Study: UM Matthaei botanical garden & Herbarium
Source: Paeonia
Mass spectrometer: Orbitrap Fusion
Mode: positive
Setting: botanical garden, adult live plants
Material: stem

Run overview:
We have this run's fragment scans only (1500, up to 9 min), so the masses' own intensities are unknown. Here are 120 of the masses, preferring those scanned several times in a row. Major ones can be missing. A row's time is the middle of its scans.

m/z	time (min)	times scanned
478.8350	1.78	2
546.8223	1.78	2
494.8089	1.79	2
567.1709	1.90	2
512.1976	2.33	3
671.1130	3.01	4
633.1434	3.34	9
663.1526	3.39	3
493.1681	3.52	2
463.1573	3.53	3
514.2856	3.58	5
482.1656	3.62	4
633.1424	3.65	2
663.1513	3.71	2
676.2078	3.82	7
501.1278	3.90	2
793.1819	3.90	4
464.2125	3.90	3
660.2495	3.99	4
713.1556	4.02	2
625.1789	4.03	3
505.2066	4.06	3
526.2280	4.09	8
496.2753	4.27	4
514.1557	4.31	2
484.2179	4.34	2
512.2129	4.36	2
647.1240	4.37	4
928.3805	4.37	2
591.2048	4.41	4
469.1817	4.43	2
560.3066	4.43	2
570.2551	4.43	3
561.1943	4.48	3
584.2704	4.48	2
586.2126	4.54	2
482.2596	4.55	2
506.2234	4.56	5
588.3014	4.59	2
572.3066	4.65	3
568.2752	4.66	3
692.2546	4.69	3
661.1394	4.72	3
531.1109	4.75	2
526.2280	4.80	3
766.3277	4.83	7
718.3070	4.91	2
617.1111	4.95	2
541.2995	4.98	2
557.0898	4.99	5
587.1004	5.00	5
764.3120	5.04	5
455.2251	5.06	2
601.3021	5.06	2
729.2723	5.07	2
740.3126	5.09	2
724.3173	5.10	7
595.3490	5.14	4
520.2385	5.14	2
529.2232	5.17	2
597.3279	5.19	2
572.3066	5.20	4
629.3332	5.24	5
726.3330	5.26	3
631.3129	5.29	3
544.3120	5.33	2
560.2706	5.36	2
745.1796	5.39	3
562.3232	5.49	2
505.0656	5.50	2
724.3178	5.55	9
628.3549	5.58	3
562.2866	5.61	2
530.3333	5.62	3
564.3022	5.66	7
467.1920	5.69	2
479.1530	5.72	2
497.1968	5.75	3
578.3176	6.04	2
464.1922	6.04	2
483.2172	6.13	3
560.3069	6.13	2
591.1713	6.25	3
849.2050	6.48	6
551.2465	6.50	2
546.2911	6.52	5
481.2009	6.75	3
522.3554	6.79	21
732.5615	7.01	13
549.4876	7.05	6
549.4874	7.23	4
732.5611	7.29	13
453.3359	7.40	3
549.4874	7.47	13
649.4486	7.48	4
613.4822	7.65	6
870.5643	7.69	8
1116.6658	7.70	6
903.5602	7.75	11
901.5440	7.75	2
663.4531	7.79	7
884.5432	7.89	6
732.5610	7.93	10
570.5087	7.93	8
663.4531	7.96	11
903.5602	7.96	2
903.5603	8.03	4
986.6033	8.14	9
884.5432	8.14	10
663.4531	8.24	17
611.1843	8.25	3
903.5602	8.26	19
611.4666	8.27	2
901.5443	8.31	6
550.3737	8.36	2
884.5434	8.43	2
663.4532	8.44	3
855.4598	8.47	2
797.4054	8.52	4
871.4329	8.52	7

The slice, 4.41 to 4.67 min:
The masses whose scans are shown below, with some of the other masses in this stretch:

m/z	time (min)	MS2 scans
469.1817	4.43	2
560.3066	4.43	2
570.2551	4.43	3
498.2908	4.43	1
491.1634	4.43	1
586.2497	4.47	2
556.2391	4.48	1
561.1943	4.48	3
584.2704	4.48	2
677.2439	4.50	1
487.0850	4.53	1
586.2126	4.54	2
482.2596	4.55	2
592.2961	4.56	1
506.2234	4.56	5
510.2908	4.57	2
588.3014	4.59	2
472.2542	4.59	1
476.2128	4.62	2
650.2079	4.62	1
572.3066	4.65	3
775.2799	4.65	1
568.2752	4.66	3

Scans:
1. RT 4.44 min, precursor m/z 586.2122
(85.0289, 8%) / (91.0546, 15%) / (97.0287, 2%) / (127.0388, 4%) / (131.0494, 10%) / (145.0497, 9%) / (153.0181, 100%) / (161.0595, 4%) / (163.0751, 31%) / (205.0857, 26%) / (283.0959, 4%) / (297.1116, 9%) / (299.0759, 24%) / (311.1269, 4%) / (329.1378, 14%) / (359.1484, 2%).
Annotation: Ion C26H36NO14+, likely [M+NH4]+ of C26H32O14; structure open. (p = 0.98).
Possible structures for C26H32O14 [M+NH4]+ (probability): CC1OC(OCC2OC(OCc3ccccc3)C(O)C(O)C2O)C(O)C(O)C1OC(=O)c1cc(O)c(O)c(O)c1, p=0.08; CC1OC(OCC2OC(OCc3ccccc3)C(O)C(O)C2O)C(OC(=O)c2cc(O)c(O)c(O)c2)C(O)C1O, p=0.04; other, p=0.88
Fragment ions: 85.0289 C4H5O2+; 91.0546 C7H7+; 127.0388 C6H7O3+; 131.0494 C9H7O+; 145.0497 C6H9O4+; 153.0181 C7H5O4+; 161.0595 C10H9O2+; 163.0751 C10H11O2+; 205.0857 C12H13O3+; 283.0959 C17H15O4+; 297.1116 C18H17O4+; 299.0759 C13H15O8+; 311.1269 C19H19O4+; 329.1378 C19H21O5+

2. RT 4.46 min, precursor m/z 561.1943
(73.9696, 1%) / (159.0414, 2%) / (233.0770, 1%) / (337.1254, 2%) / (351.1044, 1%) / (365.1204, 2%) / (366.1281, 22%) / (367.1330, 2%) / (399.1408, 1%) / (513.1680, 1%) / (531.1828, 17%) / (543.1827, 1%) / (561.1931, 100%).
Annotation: Ion C26H34NaO12+, likely [M+Na]+ of C26H34O12; structure open. (p = 0.94).
Possible structures for C26H34O12 [M+Na]+ (probability): COc1cc(C(=O)C(CO)Oc2ccc(CCCOC3OC(CO)C(O)C(O)C3O)cc2OC)ccc1O (in silico), p=0.14; other, p=0.86
Fragment ions: 159.0414 C8H8NaO2+; 337.1254 C15H22NaO7+; 351.1044 C15H20NaO8+; 365.1204 C16H22NaO8+; 366.1281 C16H23NaO8+•; 531.1828 C25H32NaO11+ (loss of CH2O); 561.1931 C26H34NaO12+ (precursor)

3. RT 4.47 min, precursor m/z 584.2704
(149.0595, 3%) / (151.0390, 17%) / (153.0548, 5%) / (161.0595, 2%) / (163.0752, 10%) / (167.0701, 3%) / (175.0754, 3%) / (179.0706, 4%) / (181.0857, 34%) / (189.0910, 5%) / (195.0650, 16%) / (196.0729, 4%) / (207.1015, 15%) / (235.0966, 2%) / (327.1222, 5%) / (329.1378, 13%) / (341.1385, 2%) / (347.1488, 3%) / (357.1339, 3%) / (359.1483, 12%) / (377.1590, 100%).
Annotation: Ion C28H42NO12+, likely [M+NH4]+ of C28H38O12; structure open. (p = 0.95).
Fragment ions: 151.0390 C8H7O3+; 153.0548 C8H9O3+; 163.0752 C10H11O2+; 179.0706 C10H11O3+; 181.0857 C10H13O3+; 189.0910 C12H13O2+; 195.0650 C10H11O4+; 207.1015 C12H15O3+; 329.1378 C19H21O5+; 359.1483 C20H23O6+; 377.1590 C20H25O7+

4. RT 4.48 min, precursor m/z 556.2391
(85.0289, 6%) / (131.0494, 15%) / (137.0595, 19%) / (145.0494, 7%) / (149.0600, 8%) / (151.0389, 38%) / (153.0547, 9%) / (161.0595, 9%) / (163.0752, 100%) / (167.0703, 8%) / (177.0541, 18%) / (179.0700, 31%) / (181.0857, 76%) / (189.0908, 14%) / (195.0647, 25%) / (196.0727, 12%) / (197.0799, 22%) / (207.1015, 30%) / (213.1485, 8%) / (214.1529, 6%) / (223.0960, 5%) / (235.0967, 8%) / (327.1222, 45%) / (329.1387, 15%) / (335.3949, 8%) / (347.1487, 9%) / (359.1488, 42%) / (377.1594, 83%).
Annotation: Appears at about the same time as scan 2, and the two masses fit one molecule, C26H34O12, as [M+Na]+ there and [M+NH4]+ here. So this ion is probably C26H38NO12+.
Fragment ions: 85.0289 C4H5O2+; 131.0494 C9H7O+; 137.0595 C8H9O2+; 145.0494 C6H9O4+; 149.0600 C9H9O2+; 151.0389 C8H7O3+; 153.0547 C8H9O3+; 161.0595 C10H9O2+; 163.0752 C10H11O2+; 167.0703 C9H11O3+; 177.0541 C10H9O3+; 179.0700 C10H11O3+; 181.0857 C10H13O3+; 189.0908 C12H13O2+; 195.0647 C10H11O4+; 196.0727 C10H12O4+•; 207.1015 C12H15O3+; 213.1485 C12H21O3+; 223.0960 C12H15O4+; 235.0967 C13H15O4+; 329.1387 C19H21O5+; 347.1487 C19H23O6+; 359.1488 C20H23O6+; 377.1594 C20H25O7+

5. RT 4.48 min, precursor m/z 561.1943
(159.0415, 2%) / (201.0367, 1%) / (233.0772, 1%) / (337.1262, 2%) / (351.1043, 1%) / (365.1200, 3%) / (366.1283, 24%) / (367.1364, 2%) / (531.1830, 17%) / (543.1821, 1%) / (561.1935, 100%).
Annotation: Ion C26H34NaO12+, likely [M+Na]+ of C26H34O12; structure open. (p = 0.94).
Possible structures for C26H34O12 [M+Na]+ (probability): COc1cc(C(=O)C(CO)Oc2ccc(CCCOC3OC(CO)C(O)C(O)C3O)cc2OC)ccc1O (in silico), p=0.14; other, p=0.86
Fragment ions: 159.0415 C8H8NaO2+; 337.1262 C15H22NaO7+; 365.1200 C16H22NaO8+; 366.1283 C16H23NaO8+•; 367.1364 C16H24NaO8+; 531.1830 C25H32NaO11+ (loss of CH2O); 543.1821 C26H32NaO11+ (loss of H2O); 561.1935 C26H34NaO12+ (precursor)

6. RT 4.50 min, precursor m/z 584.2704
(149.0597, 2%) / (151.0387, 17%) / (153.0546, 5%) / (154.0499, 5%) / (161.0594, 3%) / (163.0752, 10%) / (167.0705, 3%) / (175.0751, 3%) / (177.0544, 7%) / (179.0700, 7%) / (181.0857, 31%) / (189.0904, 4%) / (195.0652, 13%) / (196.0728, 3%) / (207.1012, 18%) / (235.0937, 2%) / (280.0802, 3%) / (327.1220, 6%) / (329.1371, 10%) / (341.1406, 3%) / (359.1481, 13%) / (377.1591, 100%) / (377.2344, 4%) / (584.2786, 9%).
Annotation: Ion C28H42NO12+, likely [M+NH4]+ of C28H38O12; structure open. (p = 0.94).
Fragment ions: 151.0387 C8H7O3+; 153.0546 C8H9O3+; 154.0499 C7H8NO3+; 163.0752 C10H11O2+; 177.0544 C10H9O3+; 179.0700 C10H11O3+; 181.0857 C10H13O3+; 195.0652 C10H11O4+; 207.1012 C12H15O3+; 329.1371 C19H21O5+; 359.1481 C20H23O6+; 377.1591 C20H25O7+

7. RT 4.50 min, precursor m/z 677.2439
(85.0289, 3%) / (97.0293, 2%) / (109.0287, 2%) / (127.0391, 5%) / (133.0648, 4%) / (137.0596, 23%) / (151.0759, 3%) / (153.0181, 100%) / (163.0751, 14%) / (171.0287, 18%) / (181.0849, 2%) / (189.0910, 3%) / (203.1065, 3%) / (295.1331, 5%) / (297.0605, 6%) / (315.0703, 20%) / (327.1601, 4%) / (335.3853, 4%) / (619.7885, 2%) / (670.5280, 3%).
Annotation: The ion is C33H41O15+. (p = 1.00). Likely class: Lignan glycosides.
Fragment ions: 127.0391 C6H7O3+; 137.0596 C8H9O2+; 153.0181 C7H5O4+; 163.0751 C10H11O2+; 171.0287 C7H7O5+; 295.1331 C19H19O3+; 297.0605 C13H13O8+; 315.0703 C13H15O9+

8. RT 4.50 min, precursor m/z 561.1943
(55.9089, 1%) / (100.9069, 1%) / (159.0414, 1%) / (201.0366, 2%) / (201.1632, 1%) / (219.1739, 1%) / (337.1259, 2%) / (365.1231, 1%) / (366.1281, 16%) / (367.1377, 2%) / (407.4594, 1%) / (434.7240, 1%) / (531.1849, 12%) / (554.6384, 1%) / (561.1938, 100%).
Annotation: Ion C26H34NaO12+, likely [M+Na]+ of C26H34O12; structure open. (p = 0.92).
Possible structures for C26H34O12 [M+Na]+ (probability): COc1cc(C(=O)C(CO)Oc2ccc(CCCOC3OC(CO)C(O)C(O)C3O)cc2OC)ccc1O (in silico), p=0.14; other, p=0.86
Fragment ions: 159.0414 C8H8NaO2+; 201.0366 C6H10NaO6+; 201.1632 C15H21+; 219.1739 C15H23O+; 337.1259 C15H22NaO7+; 365.1231 C18H21O8+; 366.1281 C16H23NaO8+•; 531.1849 C25H32NaO11+ (loss of CH2O); 561.1938 C26H34NaO12+ (precursor)

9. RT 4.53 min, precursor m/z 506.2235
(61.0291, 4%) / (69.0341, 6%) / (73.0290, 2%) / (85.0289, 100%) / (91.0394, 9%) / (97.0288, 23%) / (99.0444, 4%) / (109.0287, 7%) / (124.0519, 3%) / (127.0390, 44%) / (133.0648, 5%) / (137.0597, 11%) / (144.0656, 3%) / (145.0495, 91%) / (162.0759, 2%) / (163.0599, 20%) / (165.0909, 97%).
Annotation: Level 3: related to the [M+NH4]+ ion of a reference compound, C=CCc1ccc(OC2OC(COC3OC(CO)C(O)C(O)C3O)C(O)C(O)C2O)c(O)c1, with +CH2 (+14.0157 Da). Ion C22H36NO12+, neutral C22H32O12. Most simply one more CH2 (methylated form or homolog), position undetermined.
Fragment ions: 61.0291 C2H5O2+; 69.0341 C4H5O+; 73.0290 C3H5O2+; 85.0289 C4H5O2+; 91.0394 C3H7O3+; 97.0288 C5H5O2+; 99.0444 C5H7O2+; 109.0287 C6H5O2+; 127.0390 C6H7O3+; 133.0648 C9H9O+; 137.0597 C8H9O2+; 145.0495 C6H9O4+; 163.0599 C6H11O5+; 165.0909 C10H13O2+

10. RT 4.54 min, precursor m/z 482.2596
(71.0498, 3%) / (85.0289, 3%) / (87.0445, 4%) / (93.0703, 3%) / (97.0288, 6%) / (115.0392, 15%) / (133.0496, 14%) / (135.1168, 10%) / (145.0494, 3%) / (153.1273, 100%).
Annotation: Ion C21H40NO11+, likely [M+NH4]+ of C21H36O11; structure open. (p = 0.98).
Possible structures for C21H36O11 [M+NH4]+ (probability): C=CC1(C)CCC(C(C)(C)OC2OC(COC3OCC(O)(CO)C3O)C(O)C(O)C2O)O1, p=0.13; CC1(C)C2CCC(O)(COC3OC(COC4OCC(O)(CO)C4O)C(O)C(O)C3O)C1C2, p=0.04; CC1(C)OC2(C)CCC1CC2OC1OC(COC2OCC(O)(CO)C2O)C(O)C(O)C1O, p=0.04; Linalool oxide D 3-[apiosyl-(1->6)-glucoside], C=CC1(C)CCC(OC2OC(COC3OCC(O)(CO)C3O)C(O)C(O)C2O)C(C)(C)O1, p=0.04; other, p=0.75
Fragment ions: 97.0288 C5H5O2+; 115.0392 C5H7O3+; 133.0496 C5H9O4+; 135.1168 C10H15+; 153.1273 C10H17O+

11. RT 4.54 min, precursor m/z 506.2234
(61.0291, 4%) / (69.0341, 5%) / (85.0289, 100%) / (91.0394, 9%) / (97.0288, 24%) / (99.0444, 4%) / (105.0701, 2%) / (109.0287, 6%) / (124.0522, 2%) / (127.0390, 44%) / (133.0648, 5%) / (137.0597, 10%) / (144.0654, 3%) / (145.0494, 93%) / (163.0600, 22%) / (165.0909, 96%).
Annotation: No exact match. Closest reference: a known compound, C=CCc1ccc(OC2OC(COC3OC(CO)C(O)C(O)C3O)C(O)C(O)C2O)c(O)c1 ([M+NH4]+ 492.2076), shifted by +14.0157 (+CH2). That gives C22H32O12 ([M+NH4]+). Most simply one more CH2 (methylated form or homolog), position undetermined. The link is tentative.
Fragment ions: 61.0291 C2H5O2+; 69.0341 C4H5O+; 85.0289 C4H5O2+; 91.0394 C3H7O3+; 97.0288 C5H5O2+; 99.0444 C5H7O2+; 105.0701 C8H9+; 109.0287 C6H5O2+; 127.0390 C6H7O3+; 133.0648 C9H9O+; 137.0597 C8H9O2+; 145.0494 C6H9O4+; 163.0600 C6H11O5+; 165.0909 C10H13O2+

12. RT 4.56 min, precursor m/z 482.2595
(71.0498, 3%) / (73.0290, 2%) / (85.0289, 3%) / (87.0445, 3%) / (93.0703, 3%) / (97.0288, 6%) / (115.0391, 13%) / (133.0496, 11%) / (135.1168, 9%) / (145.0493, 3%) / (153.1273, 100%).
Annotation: Ion C21H40NO11+, likely [M+NH4]+ of C21H36O11; structure open. (p = 0.98).
Possible structures for C21H36O11 [M+NH4]+ (probability): C=CC1(C)CCC(C(C)(C)OC2OC(COC3OCC(O)(CO)C3O)C(O)C(O)C2O)O1, p=0.13; CC1(C)C2CCC(O)(COC3OC(COC4OCC(O)(CO)C4O)C(O)C(O)C3O)C1C2, p=0.04; CC1(C)OC2(C)CCC1CC2OC1OC(COC2OCC(O)(CO)C2O)C(O)C(O)C1O, p=0.04; Linalool oxide D 3-[apiosyl-(1->6)-glucoside], C=CC1(C)CCC(OC2OC(COC3OCC(O)(CO)C3O)C(O)C(O)C2O)C(C)(C)O1, p=0.04; other, p=0.75
Fragment ions: 97.0288 C5H5O2+; 115.0391 C5H7O3+; 133.0496 C5H9O4+; 135.1168 C10H15+; 153.1273 C10H17O+

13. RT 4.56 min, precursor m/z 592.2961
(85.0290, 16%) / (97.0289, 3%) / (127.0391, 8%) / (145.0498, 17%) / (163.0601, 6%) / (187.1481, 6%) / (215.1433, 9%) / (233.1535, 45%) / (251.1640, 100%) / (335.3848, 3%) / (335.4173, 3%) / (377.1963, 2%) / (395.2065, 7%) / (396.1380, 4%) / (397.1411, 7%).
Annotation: Ion C27H46NO13+, likely [M+NH4]+ of C27H42O13; structure open. (p = 0.95). Likely class: Prenol lipids.
Fragment ions: 85.0290 C4H5O2+; 127.0391 C6H7O3+; 145.0498 C6H9O4+; 163.0601 C6H11O5+; 187.1481 C14H19+; 215.1433 C15H19O+; 233.1535 C15H21O2+; 251.1640 C15H23O3+; 395.2065 C21H31O7+

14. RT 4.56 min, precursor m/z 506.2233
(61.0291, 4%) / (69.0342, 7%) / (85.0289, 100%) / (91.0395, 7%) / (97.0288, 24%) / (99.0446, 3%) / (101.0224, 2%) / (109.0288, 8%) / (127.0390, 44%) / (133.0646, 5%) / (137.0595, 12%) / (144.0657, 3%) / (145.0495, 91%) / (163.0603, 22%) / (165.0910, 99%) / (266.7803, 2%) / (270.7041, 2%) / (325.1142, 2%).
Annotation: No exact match. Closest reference: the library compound, C=CCc1ccc(OC2OC(COC3OC(CO)C(O)C(O)C3O)C(O)C(O)C2O)c(O)c1 ([M+NH4]+ 492.2076), shifted by +14.0157 (+CH2). Formula C22H32O12, [M+NH4]+. Likely change: one more CH2 (methylated form or homolog). The formula is firmer than the structure.
Fragment ions: 61.0291 C2H5O2+; 69.0342 C4H5O+; 85.0289 C4H5O2+; 91.0395 C3H7O3+; 97.0288 C5H5O2+; 99.0446 C5H7O2+; 109.0288 C6H5O2+; 127.0390 C6H7O3+; 133.0646 C9H9O+; 137.0595 C8H9O2+; 145.0495 C6H9O4+; 163.0603 C6H11O5+; 165.0910 C10H13O2+; 325.1142 C12H21O10+

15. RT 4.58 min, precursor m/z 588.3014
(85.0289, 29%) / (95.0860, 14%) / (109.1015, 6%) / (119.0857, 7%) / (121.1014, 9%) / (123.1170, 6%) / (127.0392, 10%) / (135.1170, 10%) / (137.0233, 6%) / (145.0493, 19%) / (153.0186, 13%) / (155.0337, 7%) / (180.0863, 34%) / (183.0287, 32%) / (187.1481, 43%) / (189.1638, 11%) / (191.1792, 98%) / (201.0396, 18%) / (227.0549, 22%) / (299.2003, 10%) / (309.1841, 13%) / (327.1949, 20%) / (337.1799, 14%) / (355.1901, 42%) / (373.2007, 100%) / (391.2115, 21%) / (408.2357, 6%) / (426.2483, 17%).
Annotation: The ion is C28H46NO12+. (p = 0.98).
Fragment ions: 85.0289 C4H5O2+; 95.0860 C7H11+; 109.1015 C8H13+; 119.0857 C9H11+; 121.1014 C9H13+; 123.1170 C9H15+; 127.0392 C6H7O3+; 135.1170 C10H15+; 137.0233 C7H5O3+; 145.0493 C6H9O4+; 153.0186 C7H5O4+; 155.0337 C7H7O4+; 180.0863 C6H14NO5+; 183.0287 C8H7O5+; 187.1481 C14H19+; 189.1638 C14H21+; 191.1792 C14H23+; 201.0396 C8H9O6+; 227.0549 C10H11O6+; 299.2003 C20H27O2+; 309.1841 C21H25O2+; 391.2115 C22H31O6+; 426.2483 C22H36NO7+

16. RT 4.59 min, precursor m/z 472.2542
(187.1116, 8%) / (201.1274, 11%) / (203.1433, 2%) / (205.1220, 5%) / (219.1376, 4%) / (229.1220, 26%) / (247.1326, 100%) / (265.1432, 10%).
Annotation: Ion C23H38NO9+, likely [M+NH4]+ of C23H34O9; structure open. (p = 0.97). Likely class: Prenol lipids.
Fragment ions: 187.1116 C13H15O+; 201.1274 C14H17O+; 205.1220 C13H17O2+; 219.1376 C14H19O2+; 229.1220 C15H17O2+; 247.1326 C15H19O3+; 265.1432 C15H21O4+

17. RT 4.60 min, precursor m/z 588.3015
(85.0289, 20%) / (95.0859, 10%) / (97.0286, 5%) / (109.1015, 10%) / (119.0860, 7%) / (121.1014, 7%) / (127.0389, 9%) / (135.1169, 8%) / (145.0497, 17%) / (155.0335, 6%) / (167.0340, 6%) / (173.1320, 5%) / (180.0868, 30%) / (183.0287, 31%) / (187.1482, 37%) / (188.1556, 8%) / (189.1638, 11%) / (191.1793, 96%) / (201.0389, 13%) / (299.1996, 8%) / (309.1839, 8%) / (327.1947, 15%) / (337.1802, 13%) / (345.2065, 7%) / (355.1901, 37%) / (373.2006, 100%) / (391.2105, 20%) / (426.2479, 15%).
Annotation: The ion is C28H46NO12+. (p = 0.98).
Fragment ions: 85.0289 C4H5O2+; 95.0859 C7H11+; 97.0286 C5H5O2+; 109.1015 C8H13+; 119.0860 C9H11+; 121.1014 C9H13+; 127.0389 C6H7O3+; 135.1169 C10H15+; 145.0497 C6H9O4+; 155.0335 C7H7O4+; 167.0340 C8H7O4+; 173.1320 C13H17+; 180.0868 C6H14NO5+; 183.0287 C8H7O5+; 187.1482 C14H19+; 189.1638 C14H21+; 191.1793 C14H23+; 201.0389 C8H9O6+; 299.1996 C20H27O2+; 309.1839 C21H25O2+; 345.2065 C21H29O4+; 391.2105 C22H31O6+; 426.2479 C22H36NO7+

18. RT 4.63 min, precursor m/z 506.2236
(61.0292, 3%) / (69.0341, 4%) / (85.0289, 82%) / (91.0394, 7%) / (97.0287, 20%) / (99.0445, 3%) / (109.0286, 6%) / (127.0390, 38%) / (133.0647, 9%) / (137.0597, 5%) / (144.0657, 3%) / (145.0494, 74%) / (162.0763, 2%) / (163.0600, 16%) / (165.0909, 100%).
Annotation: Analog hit: a known compound | C=CCc1ccc(OC2OC(COC3OC(CO)C(O)C(O)C3O)C(O)C(O)C2O)c(O)c1 | [M+NH4]+ | delta +14.0157 | +CH2. So [M+NH4]+ of C22H32O12. Probably one more CH2 (methylated form or homolog); the site is not known. The link is tentative.
Fragment ions: 61.0292 C2H5O2+; 69.0341 C4H5O+; 85.0289 C4H5O2+; 91.0394 C3H7O3+; 97.0287 C5H5O2+; 99.0445 C5H7O2+; 109.0286 C6H5O2+; 127.0390 C6H7O3+; 133.0647 C9H9O+; 137.0597 C8H9O2+; 145.0494 C6H9O4+; 163.0600 C6H11O5+; 165.0909 C10H13O2+

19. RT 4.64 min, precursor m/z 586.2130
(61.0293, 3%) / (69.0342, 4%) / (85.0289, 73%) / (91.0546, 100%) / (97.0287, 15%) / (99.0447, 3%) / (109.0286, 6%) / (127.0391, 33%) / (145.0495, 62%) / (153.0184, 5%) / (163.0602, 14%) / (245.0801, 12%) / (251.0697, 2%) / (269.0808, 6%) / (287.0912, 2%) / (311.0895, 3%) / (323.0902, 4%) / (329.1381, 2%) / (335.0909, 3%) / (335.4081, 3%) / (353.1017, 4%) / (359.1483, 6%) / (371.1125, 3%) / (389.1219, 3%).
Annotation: Ion C26H36NO14+, likely [M+NH4]+ of C26H32O14; structure open. (p = 0.99).
Fragment ions: 85.0289 C4H5O2+; 91.0546 C7H7+; 97.0287 C5H5O2+; 109.0286 C6H5O2+; 127.0391 C6H7O3+; 145.0495 C6H9O4+; 153.0184 C7H5O4+; 163.0602 C6H11O5+; 245.0801 C14H13O4+; 269.0808 C16H13O4+; 359.1483 C20H23O6+

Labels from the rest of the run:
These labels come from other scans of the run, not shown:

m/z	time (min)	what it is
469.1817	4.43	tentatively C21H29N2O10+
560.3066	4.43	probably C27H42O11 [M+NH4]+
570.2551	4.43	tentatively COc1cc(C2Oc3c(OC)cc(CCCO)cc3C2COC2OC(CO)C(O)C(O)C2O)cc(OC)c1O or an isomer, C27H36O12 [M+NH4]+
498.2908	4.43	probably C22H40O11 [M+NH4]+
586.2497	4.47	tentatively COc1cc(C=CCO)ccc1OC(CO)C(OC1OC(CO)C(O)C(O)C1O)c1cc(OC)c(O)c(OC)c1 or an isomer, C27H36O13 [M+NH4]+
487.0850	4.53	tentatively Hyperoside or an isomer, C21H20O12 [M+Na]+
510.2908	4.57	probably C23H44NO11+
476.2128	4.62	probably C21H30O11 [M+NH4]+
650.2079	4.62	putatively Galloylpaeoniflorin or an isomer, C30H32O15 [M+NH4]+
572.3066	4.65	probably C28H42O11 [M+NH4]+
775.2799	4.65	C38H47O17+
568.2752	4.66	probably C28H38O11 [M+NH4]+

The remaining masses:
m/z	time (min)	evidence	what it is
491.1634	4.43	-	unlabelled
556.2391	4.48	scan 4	probably C26H34O12 [M+NH4]+
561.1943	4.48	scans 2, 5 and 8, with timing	probably [M+Na]+ of the molecule that gives 556.2391 (C26H34O12)
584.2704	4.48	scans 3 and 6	probably C28H38O12 [M+NH4]+
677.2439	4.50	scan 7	C33H41O15+
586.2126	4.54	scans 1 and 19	probably C26H32O14 [M+NH4]+
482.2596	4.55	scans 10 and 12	probably C21H36O11 [M+NH4]+
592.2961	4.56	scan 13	probably C27H42O13 [M+NH4]+
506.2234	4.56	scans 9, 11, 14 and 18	probably C22H32O12 [M+NH4]+
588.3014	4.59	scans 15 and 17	C28H46NO12+
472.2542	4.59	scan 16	probably C23H34O9 [M+NH4]+

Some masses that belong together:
- At 4.48 min, 2 masses probably come from one molecule, C26H34O12: 556.2391 [M+NH4]+ and 561.1943 [M+Na]+.